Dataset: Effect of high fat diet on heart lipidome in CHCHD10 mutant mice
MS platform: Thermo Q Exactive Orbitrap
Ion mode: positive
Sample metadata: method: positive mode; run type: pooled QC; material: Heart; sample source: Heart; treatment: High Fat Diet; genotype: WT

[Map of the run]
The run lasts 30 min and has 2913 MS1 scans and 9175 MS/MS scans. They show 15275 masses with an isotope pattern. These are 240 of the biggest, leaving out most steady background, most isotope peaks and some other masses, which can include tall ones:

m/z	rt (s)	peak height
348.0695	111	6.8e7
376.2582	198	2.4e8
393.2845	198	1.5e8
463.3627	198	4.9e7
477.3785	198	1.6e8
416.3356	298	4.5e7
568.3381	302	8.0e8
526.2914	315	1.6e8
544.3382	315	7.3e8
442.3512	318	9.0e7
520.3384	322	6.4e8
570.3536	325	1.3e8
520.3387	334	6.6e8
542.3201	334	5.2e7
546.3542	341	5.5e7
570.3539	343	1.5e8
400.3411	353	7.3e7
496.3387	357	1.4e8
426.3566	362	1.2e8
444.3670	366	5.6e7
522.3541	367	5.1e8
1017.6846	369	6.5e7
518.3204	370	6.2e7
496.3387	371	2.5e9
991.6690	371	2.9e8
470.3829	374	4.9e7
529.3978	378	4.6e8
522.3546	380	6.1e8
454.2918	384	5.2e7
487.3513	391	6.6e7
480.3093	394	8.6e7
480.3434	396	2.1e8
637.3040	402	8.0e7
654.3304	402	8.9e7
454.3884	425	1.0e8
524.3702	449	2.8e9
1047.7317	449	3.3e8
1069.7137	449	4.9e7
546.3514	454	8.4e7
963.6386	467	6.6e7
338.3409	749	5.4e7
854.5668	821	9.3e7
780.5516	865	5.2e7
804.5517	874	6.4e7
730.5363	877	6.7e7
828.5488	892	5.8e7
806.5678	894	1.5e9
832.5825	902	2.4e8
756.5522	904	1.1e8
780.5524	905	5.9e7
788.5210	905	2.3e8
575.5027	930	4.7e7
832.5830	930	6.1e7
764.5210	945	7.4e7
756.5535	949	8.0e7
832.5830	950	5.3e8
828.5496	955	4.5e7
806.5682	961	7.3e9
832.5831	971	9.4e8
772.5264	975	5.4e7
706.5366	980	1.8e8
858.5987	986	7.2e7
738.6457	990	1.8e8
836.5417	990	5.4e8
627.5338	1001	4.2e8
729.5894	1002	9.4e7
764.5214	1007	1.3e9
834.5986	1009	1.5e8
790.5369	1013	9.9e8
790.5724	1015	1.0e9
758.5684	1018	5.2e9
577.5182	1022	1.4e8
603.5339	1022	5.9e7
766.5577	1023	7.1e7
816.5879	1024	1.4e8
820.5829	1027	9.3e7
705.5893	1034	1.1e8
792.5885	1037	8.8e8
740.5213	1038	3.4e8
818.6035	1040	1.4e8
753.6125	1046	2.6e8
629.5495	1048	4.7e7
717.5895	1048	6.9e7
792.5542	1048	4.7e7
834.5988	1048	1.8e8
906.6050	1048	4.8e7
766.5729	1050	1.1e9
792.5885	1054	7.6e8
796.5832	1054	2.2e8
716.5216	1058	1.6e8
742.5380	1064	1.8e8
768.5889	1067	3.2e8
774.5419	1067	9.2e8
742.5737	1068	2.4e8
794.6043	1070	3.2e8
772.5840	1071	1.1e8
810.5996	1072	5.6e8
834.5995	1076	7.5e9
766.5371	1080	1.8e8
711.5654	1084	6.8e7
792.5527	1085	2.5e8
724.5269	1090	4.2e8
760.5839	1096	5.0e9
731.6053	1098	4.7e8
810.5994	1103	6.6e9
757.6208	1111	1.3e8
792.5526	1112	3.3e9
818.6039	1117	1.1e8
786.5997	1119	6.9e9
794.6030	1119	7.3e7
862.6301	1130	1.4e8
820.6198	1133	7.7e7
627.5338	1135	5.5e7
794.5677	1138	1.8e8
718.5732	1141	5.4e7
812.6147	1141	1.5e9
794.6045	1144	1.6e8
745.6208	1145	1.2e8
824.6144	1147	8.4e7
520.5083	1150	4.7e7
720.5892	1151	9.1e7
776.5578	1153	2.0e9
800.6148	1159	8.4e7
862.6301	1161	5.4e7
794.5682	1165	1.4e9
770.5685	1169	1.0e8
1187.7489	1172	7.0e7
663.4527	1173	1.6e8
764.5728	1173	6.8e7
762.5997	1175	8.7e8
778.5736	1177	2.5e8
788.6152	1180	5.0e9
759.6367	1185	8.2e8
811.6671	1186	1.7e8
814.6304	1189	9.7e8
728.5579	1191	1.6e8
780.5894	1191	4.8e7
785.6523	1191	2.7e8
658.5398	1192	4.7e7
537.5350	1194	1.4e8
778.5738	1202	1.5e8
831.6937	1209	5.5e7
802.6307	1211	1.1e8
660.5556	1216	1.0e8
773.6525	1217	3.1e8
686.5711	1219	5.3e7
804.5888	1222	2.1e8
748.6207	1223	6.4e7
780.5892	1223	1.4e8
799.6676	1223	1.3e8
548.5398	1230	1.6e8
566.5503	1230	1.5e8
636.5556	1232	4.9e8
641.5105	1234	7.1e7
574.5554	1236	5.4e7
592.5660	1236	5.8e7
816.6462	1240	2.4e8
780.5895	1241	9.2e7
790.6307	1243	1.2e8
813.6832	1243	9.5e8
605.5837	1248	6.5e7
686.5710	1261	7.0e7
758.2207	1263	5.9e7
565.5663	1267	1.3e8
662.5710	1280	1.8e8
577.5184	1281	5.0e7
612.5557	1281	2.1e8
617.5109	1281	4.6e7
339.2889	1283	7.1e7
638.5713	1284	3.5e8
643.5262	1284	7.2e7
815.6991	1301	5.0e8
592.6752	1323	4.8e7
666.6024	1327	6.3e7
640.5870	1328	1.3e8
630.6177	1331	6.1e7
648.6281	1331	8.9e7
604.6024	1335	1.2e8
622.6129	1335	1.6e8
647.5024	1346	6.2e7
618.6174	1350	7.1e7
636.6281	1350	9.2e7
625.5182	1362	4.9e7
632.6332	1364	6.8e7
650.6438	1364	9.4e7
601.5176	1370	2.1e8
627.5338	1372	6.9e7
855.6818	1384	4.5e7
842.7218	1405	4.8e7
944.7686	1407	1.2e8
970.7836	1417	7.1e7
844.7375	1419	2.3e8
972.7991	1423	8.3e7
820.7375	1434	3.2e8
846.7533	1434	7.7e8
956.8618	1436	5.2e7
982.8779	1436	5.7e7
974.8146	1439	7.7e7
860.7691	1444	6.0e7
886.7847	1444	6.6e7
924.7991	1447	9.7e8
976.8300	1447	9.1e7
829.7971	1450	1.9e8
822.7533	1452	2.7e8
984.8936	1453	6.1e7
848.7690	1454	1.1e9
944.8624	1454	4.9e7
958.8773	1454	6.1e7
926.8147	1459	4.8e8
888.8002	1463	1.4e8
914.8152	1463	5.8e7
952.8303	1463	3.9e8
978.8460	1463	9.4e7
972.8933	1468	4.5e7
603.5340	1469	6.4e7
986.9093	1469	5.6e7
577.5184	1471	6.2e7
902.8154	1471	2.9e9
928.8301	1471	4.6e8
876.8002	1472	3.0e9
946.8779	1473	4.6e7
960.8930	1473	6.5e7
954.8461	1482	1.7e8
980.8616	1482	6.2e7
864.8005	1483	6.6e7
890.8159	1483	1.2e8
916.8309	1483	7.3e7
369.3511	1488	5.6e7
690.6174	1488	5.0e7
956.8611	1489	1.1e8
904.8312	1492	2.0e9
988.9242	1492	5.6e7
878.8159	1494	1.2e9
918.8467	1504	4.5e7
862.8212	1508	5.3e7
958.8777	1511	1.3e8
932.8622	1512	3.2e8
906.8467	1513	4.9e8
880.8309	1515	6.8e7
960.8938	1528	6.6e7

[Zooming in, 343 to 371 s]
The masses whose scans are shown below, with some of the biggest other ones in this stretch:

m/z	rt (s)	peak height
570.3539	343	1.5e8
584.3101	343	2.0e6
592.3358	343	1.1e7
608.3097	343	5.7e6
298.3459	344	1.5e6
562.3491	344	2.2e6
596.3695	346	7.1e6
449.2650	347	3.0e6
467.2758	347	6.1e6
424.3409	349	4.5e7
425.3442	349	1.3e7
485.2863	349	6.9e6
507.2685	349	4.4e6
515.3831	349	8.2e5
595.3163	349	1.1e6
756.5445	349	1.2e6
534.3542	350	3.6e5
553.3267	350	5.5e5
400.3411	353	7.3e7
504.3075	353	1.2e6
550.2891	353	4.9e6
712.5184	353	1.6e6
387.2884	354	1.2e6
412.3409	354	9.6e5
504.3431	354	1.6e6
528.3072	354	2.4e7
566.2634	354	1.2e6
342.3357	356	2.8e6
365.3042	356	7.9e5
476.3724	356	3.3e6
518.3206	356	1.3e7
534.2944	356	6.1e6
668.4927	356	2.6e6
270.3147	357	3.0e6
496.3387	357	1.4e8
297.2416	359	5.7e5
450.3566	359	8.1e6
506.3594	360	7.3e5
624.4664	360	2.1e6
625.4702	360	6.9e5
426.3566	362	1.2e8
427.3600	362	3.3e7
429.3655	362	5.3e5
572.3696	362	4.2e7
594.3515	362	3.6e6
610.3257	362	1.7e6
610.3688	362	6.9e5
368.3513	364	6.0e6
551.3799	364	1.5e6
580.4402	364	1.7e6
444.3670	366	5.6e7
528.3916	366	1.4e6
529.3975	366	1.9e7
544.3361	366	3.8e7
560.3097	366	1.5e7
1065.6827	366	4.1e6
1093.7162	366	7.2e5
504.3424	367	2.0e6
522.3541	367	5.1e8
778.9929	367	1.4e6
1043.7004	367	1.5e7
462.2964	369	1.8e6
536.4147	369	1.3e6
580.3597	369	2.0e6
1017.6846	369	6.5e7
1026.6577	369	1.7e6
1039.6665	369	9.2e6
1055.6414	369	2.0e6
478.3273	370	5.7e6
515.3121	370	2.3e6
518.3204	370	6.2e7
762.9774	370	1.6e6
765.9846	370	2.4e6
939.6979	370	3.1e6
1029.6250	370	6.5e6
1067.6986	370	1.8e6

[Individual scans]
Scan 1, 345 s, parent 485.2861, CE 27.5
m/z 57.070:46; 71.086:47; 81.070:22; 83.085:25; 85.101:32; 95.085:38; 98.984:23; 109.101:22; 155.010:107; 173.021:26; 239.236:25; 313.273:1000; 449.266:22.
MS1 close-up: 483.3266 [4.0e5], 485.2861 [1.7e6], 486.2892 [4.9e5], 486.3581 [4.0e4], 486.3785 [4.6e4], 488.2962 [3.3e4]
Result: C22H45O9P, [M+H]+: LPG 16:0 or an isomer (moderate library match). The spectrum gives chain length, not branching or attachment site.
Peak assignments:
- 109.101 = C8H13+
- 155.010 = C3H8O5P+
- 173.021 = C3H10O6P+
- 239.236 = C16H31O+
- 313.273 = C19H37O3+
- 449.266 = C22H42O7P+ loss of 2 H2O

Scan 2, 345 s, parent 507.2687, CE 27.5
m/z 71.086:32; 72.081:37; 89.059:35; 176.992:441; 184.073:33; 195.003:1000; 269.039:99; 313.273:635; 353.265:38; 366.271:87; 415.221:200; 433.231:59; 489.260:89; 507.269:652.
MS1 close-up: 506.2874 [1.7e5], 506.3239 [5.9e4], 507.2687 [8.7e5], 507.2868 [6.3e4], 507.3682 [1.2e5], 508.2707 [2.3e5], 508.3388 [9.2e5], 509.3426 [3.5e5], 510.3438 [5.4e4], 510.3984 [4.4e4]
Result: Comes out with scan 1, and the two masses fit one molecule, C22H45O9P, as [M+H]+ there and [M+Na]+ here. [M+Na]+ of LPG 16:0, C22H45O9P. (p = 0.92).
Peak assignments:
- 176.992 = C3H7NaO5P+
- 195.003 = C3H9NaO6P+
- 313.273 = C19H37O3+
- 415.221 = C19H37NaO6P+ loss of C3H8O3
- 433.231 = C19H39NaO7P+ loss of C3H6O2
- 489.260 = C22H43NaO8P+ loss of H2O
- 507.269 = C22H45NaO9P+ (precursor)

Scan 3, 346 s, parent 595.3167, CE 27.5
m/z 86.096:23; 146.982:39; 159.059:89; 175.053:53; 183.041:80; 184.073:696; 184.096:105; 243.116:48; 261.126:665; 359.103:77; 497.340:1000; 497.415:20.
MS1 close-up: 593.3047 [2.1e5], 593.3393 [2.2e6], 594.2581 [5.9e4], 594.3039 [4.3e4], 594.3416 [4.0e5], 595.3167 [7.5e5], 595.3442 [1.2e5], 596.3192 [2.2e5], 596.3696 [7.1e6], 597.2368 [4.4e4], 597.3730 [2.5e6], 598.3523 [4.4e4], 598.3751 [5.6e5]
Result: Likely formula C27H51N2O8PS ([M+H]+, ion C27H52N2O8PS+). (p = 0.93). Likely class: Carboxylic acids and derivatives.
Peak assignments:
- 159.059 = C6H11N2OS+
- 183.041 = C5H12O5P+
- 184.096 = C9H14NO3+
- 359.103 = C11H24N2O7PS+
- 497.340 = C27H49N2O4S+ loss of H3PO4
Ranked candidates for C27H51N2O8PS [M+H]+:
- CCCCCCC=CCCCCCCCC(=O)SCCNC(=O)CCNC(=O)C(O)C(C)(C)COP(=O)(O)O: 33%
- something else: 67%

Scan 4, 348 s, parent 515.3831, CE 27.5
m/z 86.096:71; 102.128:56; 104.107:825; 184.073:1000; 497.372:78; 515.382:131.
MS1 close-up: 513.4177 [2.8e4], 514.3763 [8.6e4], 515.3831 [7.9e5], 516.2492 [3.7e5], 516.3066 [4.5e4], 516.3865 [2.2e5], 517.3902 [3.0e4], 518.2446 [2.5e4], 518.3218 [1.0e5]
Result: Tentative formulas, best first: C31H51N2O4+ 0.89. Top candidate: [M+H]+ of C31H50N2O4. If C31H51N2O4+: assigned product ions: 497.372 C31H49N2O3+, 104.107 C5H14NO+, 102.128 C6H16N+, 86.096 C5H12N+. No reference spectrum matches.

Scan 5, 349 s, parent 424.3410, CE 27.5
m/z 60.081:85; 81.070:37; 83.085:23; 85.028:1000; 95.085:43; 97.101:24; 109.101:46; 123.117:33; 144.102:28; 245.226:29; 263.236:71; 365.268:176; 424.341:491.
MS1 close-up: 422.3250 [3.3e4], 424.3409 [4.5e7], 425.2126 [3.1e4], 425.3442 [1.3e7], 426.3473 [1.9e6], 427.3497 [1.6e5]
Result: Ion formula C25H46NO4+; adduct and structure open. (p = 1.00). Likely class: Fatty Acyls.
Peak assignments:
- 60.081 = C3H10N+
- 85.028 = C4H5O2+
- 95.085 = C7H11+
- 109.101 = C8H13+
- 263.236 = C18H31O+
- 365.268 = C22H37O4+ loss of C3H9N
- 424.341 = C25H46NO4+ (precursor)

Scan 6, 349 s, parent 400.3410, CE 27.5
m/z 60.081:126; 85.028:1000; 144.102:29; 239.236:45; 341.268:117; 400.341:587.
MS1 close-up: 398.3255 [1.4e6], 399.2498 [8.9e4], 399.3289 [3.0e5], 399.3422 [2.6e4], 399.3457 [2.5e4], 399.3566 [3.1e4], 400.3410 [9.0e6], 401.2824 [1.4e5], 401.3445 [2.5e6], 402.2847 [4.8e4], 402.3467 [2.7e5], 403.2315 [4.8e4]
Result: Ion formula C23H46NO4+; adduct and structure open. (p = 1.00).
Peak assignments:
- 60.081 = C3H10N+
- 85.028 = C4H5O2+
- 239.236 = C16H31O+
- 341.268 = C20H37O4+ loss of C3H9N
- 400.341 = C23H46NO4+ (precursor)

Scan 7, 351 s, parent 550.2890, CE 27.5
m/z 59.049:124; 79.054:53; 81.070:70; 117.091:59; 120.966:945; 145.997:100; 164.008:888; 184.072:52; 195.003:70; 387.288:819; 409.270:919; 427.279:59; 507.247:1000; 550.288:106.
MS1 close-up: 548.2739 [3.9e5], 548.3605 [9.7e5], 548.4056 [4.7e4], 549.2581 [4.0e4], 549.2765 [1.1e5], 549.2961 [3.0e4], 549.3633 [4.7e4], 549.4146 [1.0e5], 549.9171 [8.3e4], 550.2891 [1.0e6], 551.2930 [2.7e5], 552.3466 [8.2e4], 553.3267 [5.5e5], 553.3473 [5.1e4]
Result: Ion formula C27H46NNaO7P+; adduct and structure open. (p = 0.96). Likely class: Glycerophospholipids.
Peak assignments:
- 59.049 = C3H7O+
- 79.054 = C6H7+
- 81.070 = C6H9+
- 117.091 = C6H13O2+
- 145.997 = C2H6NNaO3P+
- 164.008 = C2H8NNaO4P+
- 195.003 = C3H9NaO6P+
- 387.288 = C25H39O3+
- 409.270 = C25H38NaO3+
- 507.247 = C25H41NaO7P+ loss of C2H5N
- 550.288 = C27H46NNaO7P+ (precursor)

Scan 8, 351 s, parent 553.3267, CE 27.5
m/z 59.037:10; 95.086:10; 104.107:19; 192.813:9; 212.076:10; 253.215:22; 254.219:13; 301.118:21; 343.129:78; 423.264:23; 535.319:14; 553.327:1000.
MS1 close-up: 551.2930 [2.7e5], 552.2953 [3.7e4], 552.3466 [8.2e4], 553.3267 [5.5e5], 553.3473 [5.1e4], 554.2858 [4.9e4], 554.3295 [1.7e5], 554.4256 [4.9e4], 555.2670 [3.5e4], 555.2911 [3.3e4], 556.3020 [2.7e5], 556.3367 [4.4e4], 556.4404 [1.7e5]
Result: By mass alone: 104.107 C5H14NO+, 95.086 C7H11+. No formula scored well. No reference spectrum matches.

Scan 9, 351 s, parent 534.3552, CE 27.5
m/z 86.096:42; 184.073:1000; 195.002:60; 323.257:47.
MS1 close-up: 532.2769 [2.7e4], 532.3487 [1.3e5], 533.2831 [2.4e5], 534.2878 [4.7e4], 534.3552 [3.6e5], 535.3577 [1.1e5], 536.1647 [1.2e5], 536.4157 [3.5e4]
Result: A weak lead: LPC 19:2, C27H52NO7P, [M+H]+. (p = 0.82).
Peak assignments:
- 86.096 = C5H12N+
- 323.257 = C20H35O3+

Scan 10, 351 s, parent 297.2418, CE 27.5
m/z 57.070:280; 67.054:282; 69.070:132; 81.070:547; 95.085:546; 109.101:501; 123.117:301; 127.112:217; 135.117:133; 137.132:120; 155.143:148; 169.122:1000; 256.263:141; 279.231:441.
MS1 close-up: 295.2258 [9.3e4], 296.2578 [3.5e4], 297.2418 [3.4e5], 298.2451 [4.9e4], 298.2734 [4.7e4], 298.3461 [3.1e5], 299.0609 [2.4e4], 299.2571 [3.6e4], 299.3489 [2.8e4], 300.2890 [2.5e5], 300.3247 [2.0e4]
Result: Ion formula C18H33O3+; adduct and structure open. (p = 1.00).
Peak assignments:
- 57.070 = C4H9+
- 67.054 = C5H7+
- 69.070 = C5H9+
- 81.070 = C6H9+
- 95.085 = C7H11+
- 109.101 = C8H13+
- 123.117 = C9H15+
- 127.112 = C8H15O+
- 135.117 = C10H15+
- 137.132 = C10H17+
- 155.143 = C10H19O+
- 169.122 = C10H17O2+
- 279.231 = C18H31O2+ loss of H2O

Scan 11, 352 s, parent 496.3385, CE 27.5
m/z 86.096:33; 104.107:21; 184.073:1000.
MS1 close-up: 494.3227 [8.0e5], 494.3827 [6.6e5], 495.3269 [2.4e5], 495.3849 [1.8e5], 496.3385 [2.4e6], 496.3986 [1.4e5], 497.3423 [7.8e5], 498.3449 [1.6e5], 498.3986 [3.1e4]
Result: [M+H]+ of LPC 16:0, C24H50NO7P (rule-based lipid annotation).

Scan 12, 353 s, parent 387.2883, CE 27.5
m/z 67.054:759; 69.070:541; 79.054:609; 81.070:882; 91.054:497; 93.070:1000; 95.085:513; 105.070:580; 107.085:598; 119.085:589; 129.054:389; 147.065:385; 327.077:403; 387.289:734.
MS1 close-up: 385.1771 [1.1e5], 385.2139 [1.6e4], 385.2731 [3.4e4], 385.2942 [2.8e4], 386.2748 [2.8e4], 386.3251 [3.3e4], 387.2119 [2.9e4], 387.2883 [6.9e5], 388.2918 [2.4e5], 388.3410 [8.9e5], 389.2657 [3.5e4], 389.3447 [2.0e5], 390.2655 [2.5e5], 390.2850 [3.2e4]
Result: Ion formula C25H39O3+; adduct and structure open. Possibly formed in the source. (p = 1.00).
Peak assignments:
- 67.054 = C5H7+
- 69.070 = C5H9+
- 79.054 = C6H7+
- 81.070 = C6H9+
- 91.054 = C7H7+
- 93.070 = C7H9+
- 95.085 = C7H11+
- 105.070 = C8H9+
- 107.085 = C8H11+
- 119.085 = C9H11+
- 129.054 = C6H9O3+
- 387.289 = C25H39O3+ (precursor)

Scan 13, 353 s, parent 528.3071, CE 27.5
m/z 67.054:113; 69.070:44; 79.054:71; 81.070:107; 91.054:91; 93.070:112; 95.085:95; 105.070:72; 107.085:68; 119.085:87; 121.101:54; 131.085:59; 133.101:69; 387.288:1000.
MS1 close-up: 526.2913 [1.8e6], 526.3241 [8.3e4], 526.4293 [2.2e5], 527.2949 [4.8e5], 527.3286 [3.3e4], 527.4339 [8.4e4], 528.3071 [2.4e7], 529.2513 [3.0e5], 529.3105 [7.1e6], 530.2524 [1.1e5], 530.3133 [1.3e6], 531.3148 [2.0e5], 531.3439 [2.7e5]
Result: Elutes with scan 7, and together they fit one molecule, C27H46NO7P, as [M+Na]+ there and [M+H]+ here. [M+H]+ of LPE 22:5, C27H46NO7P (rule-based lipid annotation).
Peak assignments:
- 67.054 = C5H7+
- 69.070 = C5H9+
- 79.054 = C6H7+
- 81.070 = C6H9+
- 91.054 = C7H7+
- 93.070 = C7H9+
- 95.085 = C7H11+
- 105.070 = C8H9+
- 107.085 = C8H11+
- 119.085 = C9H11+
- 121.101 = C9H13+
- 131.085 = C10H11+
- 133.101 = C10H13+
- 387.288 = C25H39O3+

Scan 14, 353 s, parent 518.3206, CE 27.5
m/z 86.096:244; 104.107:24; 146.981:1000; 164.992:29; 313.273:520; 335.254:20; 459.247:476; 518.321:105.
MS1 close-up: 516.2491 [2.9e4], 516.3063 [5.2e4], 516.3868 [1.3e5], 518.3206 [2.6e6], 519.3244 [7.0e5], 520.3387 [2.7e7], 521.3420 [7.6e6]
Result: Appears at about the same time as scan 11, and together they fit one molecule, C24H50NO7P, as [M+H]+ there and [M+Na]+ here. Probably LPC 16:0, C24H50NO7P, as [M+Na]+. (p = 0.71).
Peak assignments:
- 86.096 = C5H12N+
- 146.981 = C2H5NaO4P+
- 313.273 = C19H37O3+
- 459.247 = C21H41NaO7P+ loss of C3H9N
- 518.321 = C24H50NNaO7P+ (precursor)

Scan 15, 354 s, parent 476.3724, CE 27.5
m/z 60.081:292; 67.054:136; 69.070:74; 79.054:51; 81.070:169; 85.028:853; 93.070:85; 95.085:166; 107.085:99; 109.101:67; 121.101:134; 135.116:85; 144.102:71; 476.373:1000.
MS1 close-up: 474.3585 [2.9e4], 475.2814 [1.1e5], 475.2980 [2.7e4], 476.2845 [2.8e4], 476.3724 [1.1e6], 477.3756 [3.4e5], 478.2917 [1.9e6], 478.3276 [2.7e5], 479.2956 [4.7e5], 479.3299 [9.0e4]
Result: Fragments are those of a acylcarnitine. Mass fits CAR 22:4, C29H49NO4, as [M+H]+. The chain is known only by its carbons and double bonds.
Peak assignments:
- 60.081 = C3H10N+
- 67.054 = C5H7+
- 69.070 = C5H9+
- 79.054 = C6H7+
- 81.070 = C6H9+
- 85.028 = C4H5O2+
- 93.070 = C7H9+
- 95.085 = C7H11+
- 107.085 = C8H11+
- 109.101 = C8H13+
- 121.101 = C9H13+
- 135.116 = C10H15+
- 144.102 = C7H14NO2+
- 476.373 = C29H50NO4+ (precursor)

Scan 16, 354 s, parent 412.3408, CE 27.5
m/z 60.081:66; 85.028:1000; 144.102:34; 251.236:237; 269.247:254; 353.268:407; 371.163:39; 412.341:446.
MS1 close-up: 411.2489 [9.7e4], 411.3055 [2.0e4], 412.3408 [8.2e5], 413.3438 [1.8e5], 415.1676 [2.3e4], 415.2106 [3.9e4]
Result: Lipid: CAR 17:1 (C24H45NO4, [M+H]+). The chain is known only by its carbons and double bonds.
Peak assignments:
- 60.081 = C3H10N+
- 85.028 = C4H5O2+
- 251.236 = C17H31O+
- 269.247 = C17H33O2+
- 353.268 = C21H37O4+ loss of C3H9N
- 412.341 = C24H46NO4+ (precursor)

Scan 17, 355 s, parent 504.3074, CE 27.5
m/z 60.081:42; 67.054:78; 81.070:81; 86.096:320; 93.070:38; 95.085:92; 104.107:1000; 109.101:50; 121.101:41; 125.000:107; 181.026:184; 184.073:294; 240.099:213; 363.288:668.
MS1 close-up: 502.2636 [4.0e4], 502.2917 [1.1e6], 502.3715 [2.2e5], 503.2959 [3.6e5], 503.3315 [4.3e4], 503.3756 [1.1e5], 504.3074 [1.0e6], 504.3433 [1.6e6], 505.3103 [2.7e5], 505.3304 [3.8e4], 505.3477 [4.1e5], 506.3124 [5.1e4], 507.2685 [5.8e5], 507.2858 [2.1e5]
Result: Ion formula C25H47NO7P+; adduct and structure open. (p = 0.91). Likely class: Glycerophospholipids.
Peak assignments:
- 60.081 = C3H10N+
- 67.054 = C5H7+
- 81.070 = C6H9+
- 86.096 = C5H12N+
- 95.085 = C7H11+
- 104.107 = C5H14NO+
- 109.101 = C8H13+
- 121.101 = C9H13+
- 125.000 = C2H6O4P+
- 181.026 = C5H10O5P+
- 240.099 = C8H19NO5P+
- 363.288 = C23H39O3+

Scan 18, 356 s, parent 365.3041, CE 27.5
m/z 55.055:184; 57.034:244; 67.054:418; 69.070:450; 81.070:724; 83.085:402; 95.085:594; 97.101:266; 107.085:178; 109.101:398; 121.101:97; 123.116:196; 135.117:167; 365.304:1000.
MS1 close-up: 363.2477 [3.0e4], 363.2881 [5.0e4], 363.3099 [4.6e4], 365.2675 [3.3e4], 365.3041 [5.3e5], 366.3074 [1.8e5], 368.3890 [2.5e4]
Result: Best ion formula, uncertain: C23H41O3+. (p = 0.74).
Peak assignments:
- 55.055 = C4H7+
- 57.034 = C3H5O+
- 67.054 = C5H7+
- 69.070 = C5H9+
- 81.070 = C6H9+
- 83.085 = C6H11+
- 95.085 = C7H11+
- 97.101 = C7H13+
- 107.085 = C8H11+
- 109.101 = C8H13+
- 121.101 = C9H13+
- 123.116 = C9H15+
- 135.117 = C10H15+
- 365.304 = C23H41O3+ (precursor)

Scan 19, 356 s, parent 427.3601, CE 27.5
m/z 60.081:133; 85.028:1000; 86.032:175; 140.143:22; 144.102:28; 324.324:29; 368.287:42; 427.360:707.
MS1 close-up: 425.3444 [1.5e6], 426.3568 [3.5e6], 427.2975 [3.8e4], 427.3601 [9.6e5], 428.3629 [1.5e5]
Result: Ion formula C25H48NO4+; adduct and structure open. (p = 0.98) Likely class: Fatty Acyls. The selected precursor is its M+1 isotope peak.

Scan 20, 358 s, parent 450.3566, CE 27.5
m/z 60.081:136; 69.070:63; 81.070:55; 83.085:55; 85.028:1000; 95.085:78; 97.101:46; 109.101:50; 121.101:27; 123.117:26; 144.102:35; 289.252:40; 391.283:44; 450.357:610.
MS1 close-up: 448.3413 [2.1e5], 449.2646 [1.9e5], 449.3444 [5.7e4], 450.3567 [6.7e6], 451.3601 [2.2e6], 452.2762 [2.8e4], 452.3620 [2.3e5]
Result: Level 3: CAR 20:3 | C27H47NO4 | [M+H]+.
Peak assignments:
- 60.081 = C3H10N+
- 69.070 = C5H9+
- 81.070 = C6H9+
- 83.085 = C6H11+
- 85.028 = C4H5O2+
- 95.085 = C7H11+
- 97.101 = C7H13+
- 109.101 = C8H13+
- 289.252 = C20H33O+
- 391.283 = C24H39O4+ loss of C3H9N
- 450.357 = C27H48NO4+ (precursor)

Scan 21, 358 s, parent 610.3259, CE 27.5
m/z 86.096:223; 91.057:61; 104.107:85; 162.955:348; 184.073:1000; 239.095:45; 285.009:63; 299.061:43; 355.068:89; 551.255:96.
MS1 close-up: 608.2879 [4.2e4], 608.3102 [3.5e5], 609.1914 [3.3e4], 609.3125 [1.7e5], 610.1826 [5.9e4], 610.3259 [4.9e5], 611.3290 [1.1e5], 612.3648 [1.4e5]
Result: Probably LPC 22:4, C30H54NO7P, as [M+K]+. This ion alone may not settle the call. (p = 0.78).
Peak assignments:
- 86.096 = C5H12N+
- 104.107 = C5H14NO+
- 162.955 = C2H5KO4P+
- 551.255 = C27H45KO7P+ loss of C3H9N

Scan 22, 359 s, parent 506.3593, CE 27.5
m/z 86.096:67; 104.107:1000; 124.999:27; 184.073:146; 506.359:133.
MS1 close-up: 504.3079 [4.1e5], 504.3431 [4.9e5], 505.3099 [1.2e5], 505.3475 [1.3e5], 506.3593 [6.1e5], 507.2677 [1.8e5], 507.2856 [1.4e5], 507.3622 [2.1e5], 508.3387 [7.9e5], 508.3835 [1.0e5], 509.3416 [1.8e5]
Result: Probably LPC O-18:2, C26H52NO6P, as [M+H]+. (p = 0.78).
Peak assignments:
- 86.096 = C5H12N+
- 104.107 = C5H14NO+
- 506.359 = C26H53NO6P+ (precursor)

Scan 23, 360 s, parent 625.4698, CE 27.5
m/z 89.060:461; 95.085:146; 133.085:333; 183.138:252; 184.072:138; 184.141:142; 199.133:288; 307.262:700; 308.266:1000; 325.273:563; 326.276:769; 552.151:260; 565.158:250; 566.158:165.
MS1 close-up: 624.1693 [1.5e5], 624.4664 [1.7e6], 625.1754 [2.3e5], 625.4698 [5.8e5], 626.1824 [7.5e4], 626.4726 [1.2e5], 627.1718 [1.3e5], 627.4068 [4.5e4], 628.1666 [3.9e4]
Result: Likely formula C32H62O10 ([M+NH4]+, ion C32H66NO10+). The selected precursor is its M+1 isotope peak. (p = 0.92)

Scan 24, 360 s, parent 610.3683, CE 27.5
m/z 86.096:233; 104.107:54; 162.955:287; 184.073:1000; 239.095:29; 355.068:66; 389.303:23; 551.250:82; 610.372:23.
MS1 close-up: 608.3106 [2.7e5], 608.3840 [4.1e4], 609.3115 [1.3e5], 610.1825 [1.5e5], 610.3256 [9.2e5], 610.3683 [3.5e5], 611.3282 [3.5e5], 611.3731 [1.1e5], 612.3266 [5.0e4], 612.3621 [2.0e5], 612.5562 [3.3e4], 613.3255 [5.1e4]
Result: Likely formula C29H56NO10P ([M+H]+, ion C29H57NO10P+). (p = 0.86) The spectrum may be mixed.
Peak assignments:
- 86.096 = C5H12N+
- 104.107 = C5H14NO+
- 610.372 = C29H57NO10P+ (precursor)

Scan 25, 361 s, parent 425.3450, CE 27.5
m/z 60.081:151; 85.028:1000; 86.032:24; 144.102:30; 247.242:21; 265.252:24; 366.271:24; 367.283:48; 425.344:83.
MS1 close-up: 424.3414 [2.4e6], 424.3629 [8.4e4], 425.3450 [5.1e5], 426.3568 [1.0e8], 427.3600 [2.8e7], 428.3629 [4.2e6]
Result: Best ion formula, uncertain: C25H46NO4+. The selected precursor is its M+1 isotope peak. (p = 0.63)

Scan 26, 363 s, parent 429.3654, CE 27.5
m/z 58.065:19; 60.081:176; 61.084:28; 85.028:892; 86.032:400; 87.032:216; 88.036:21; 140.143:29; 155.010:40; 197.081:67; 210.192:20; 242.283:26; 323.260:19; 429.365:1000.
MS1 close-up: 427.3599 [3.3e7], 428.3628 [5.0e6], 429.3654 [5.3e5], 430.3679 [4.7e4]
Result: By mass alone: 85.028 C4H5O2+, 60.081 C3H10N+. No formula scored well. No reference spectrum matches.

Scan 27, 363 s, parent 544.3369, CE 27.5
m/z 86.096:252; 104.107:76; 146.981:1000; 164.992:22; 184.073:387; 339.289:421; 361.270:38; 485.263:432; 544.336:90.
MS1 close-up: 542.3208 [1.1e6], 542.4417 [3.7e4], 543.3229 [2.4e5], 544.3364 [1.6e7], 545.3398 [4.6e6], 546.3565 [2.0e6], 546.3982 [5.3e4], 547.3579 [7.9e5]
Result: Best ion formula, uncertain: C26H52NNaO7P+. (p = 0.81). Likely class: Glycerophospholipids.
Peak assignments:
- 86.096 = C5H12N+
- 104.107 = C5H14NO+
- 146.981 = C2H5NaO4P+
- 339.289 = C21H39O3+
- 485.263 = C23H43NaO7P+ loss of C3H9N
- 544.336 = C26H52NNaO7P+ (precursor)

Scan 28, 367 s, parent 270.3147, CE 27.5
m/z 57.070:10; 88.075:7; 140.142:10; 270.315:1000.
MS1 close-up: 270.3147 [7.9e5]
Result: Ion formula C18H40N+; adduct and structure open. A better scan would help confirm this.

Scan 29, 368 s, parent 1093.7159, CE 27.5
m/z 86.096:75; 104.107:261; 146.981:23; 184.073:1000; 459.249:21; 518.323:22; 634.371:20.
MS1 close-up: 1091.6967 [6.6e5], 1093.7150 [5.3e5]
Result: By mass alone: 104.107 C5H14NO+, 86.096 C5H12N+. No formula scored well. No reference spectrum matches.

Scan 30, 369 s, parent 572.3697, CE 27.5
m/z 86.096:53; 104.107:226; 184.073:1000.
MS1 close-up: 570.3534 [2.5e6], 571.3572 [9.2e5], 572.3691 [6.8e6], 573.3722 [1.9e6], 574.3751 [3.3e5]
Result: Elutes with scan 21, and the two masses fit one molecule, C30H54NO7P, as [M+K]+ there and [M+H]+ here. [M+H]+ of LPC 22:4, C30H54NO7P (rule-based lipid annotation). Double-bond position and branching are not determined.
Peak assignments:
- 86.096 = C5H12N+
- 104.107 = C5H14NO+

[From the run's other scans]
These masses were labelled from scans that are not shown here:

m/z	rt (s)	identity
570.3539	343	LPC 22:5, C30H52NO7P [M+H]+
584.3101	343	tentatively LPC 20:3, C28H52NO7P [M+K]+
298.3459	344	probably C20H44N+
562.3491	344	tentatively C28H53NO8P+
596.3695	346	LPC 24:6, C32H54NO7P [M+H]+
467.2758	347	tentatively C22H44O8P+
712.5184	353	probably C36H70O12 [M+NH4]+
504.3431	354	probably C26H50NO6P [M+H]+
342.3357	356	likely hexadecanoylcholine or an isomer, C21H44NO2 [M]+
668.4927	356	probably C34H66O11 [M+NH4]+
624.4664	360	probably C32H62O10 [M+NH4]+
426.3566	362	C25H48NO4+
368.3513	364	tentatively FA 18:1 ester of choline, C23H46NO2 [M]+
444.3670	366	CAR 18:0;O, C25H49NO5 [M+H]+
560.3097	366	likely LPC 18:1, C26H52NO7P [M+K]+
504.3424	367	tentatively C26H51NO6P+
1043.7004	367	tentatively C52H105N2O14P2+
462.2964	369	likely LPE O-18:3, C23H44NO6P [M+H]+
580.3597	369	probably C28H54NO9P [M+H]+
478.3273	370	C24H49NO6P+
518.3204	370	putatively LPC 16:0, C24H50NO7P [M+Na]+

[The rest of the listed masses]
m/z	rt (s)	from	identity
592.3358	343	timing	probably [M+Na]+ of the molecule that gives 570.3539 (LPC 22:5)
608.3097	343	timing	probably [M+K]+ of the molecule that gives 570.3539 (LPC 22:5)
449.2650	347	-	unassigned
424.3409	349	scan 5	C25H46NO4+
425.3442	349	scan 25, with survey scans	probably an isotope peak of 424.3409
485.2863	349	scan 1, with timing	probably [M+H]+ of the molecule that gives 507.2685 (LPG 16:0)
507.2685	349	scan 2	LPG 16:0, C22H45O9P [M+Na]+
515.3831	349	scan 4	unassigned
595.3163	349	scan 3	probably C27H51N2O8PS [M+H]+
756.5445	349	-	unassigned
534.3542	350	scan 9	tentatively LPC 19:2, C27H52NO7P [M+H]+
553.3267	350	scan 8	unassigned
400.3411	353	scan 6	C23H46NO4+
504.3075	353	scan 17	C25H47NO7P+
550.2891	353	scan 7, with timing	probably [M+Na]+ of the molecule that gives 528.3072 (LPE 22:5)
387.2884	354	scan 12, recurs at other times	C25H39O3+ (perhaps background, or a peak's tail)
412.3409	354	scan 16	CAR 17:1, C24H45NO4 [M+H]+
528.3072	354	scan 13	LPE 22:5, C27H46NO7P [M+H]+
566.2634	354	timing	probably [M+K]+ of the molecule that gives 528.3072 (LPE 22:5)
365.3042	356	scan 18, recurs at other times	tentatively C23H41O3+ (perhaps background, or a peak's tail)
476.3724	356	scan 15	CAR 22:4, C29H49NO4 [M+H]+
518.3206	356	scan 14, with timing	probably [M+Na]+ of the molecule that gives 496.3387 (LPC 16:0)
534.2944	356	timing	probably [M+K]+ of the molecule that gives 496.3387 (LPC 16:0)
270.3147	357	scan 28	probably C18H40N+
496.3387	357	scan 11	LPC 16:0, C24H50NO7P [M+H]+
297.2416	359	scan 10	C18H33O3+
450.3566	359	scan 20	CAR 20:3, C27H47NO4 [M+H]+
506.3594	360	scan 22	likely LPC O-18:2, C26H52NO6P [M+H]+
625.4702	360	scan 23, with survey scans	probably an isotope peak of 624.4664
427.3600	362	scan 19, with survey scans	probably an isotope peak of 426.3566
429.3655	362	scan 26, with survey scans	probably an isotope peak of 426.3566
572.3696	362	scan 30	LPC 22:4, C30H54NO7P [M+H]+
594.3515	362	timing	probably [M+Na]+ of the molecule that gives 572.3696 (LPC 22:4)
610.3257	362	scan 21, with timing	probably [M+K]+ of the molecule that gives 572.3696 (LPC 22:4)
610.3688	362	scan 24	probably C29H56NO10P [M+H]+ (the spectrum may be mixed)
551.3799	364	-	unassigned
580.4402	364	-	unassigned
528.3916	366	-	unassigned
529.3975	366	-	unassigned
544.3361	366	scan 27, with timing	probably [M+Na]+ of the molecule that gives 560.3097 (likely LPC 18:1)
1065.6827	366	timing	probably [2M+Na]+ of the molecule that gives 560.3097 (likely LPC 18:1)
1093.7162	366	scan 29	unassigned
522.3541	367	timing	probably [M+H]+ of the molecule that gives 560.3097 (likely LPC 18:1)
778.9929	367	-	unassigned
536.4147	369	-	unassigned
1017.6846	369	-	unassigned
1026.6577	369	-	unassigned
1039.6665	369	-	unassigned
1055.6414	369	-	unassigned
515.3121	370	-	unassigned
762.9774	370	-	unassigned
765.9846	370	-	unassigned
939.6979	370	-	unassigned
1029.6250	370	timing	probably [2M+K]+ of the molecule that gives 518.3204 (putatively LPC 16:0)
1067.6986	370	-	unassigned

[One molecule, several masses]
- At 343 s, 3 masses probably come from one molecule, LPC 22:5 (C30H52NO7P): 570.3539 [M+H]+, 592.3358 [M+Na]+ and 608.3097 [M+K]+.
- At 349 s, 2 masses probably come from one molecule, LPG 16:0 (C22H45O9P): 507.2685 [M+Na]+ and 485.2863 [M+H]+.
- At 354 s, 3 masses probably come from one molecule, LPE 22:5 (C27H46NO7P): 528.3072 [M+H]+, 550.2891 [M+Na]+ and 566.2634 [M+K]+.
- At 357 s, 3 masses probably come from one molecule, LPC 16:0 (C24H50NO7P): 496.3387 [M+H]+, 518.3206 [M+Na]+ and 534.2944 [M+K]+.
- At 362 s, 3 masses probably come from one molecule, LPC 22:4 (C30H54NO7P): 572.3696 [M+H]+, 594.3515 [M+Na]+ and 610.3257 [M+K]+.
- At 366 s, 4 masses probably come from one molecule, likely LPC 18:1 (C26H52NO7P): 560.3097 [M+K]+, 522.3541 [M+H]+, 544.3361 [M+Na]+ and 1065.6827 [2M+Na]+.
- At 370 s, 2 masses probably come from one molecule, putatively LPC 16:0 (C24H50NO7P): 518.3204 [M+Na]+ and 1029.6250 [2M+K]+.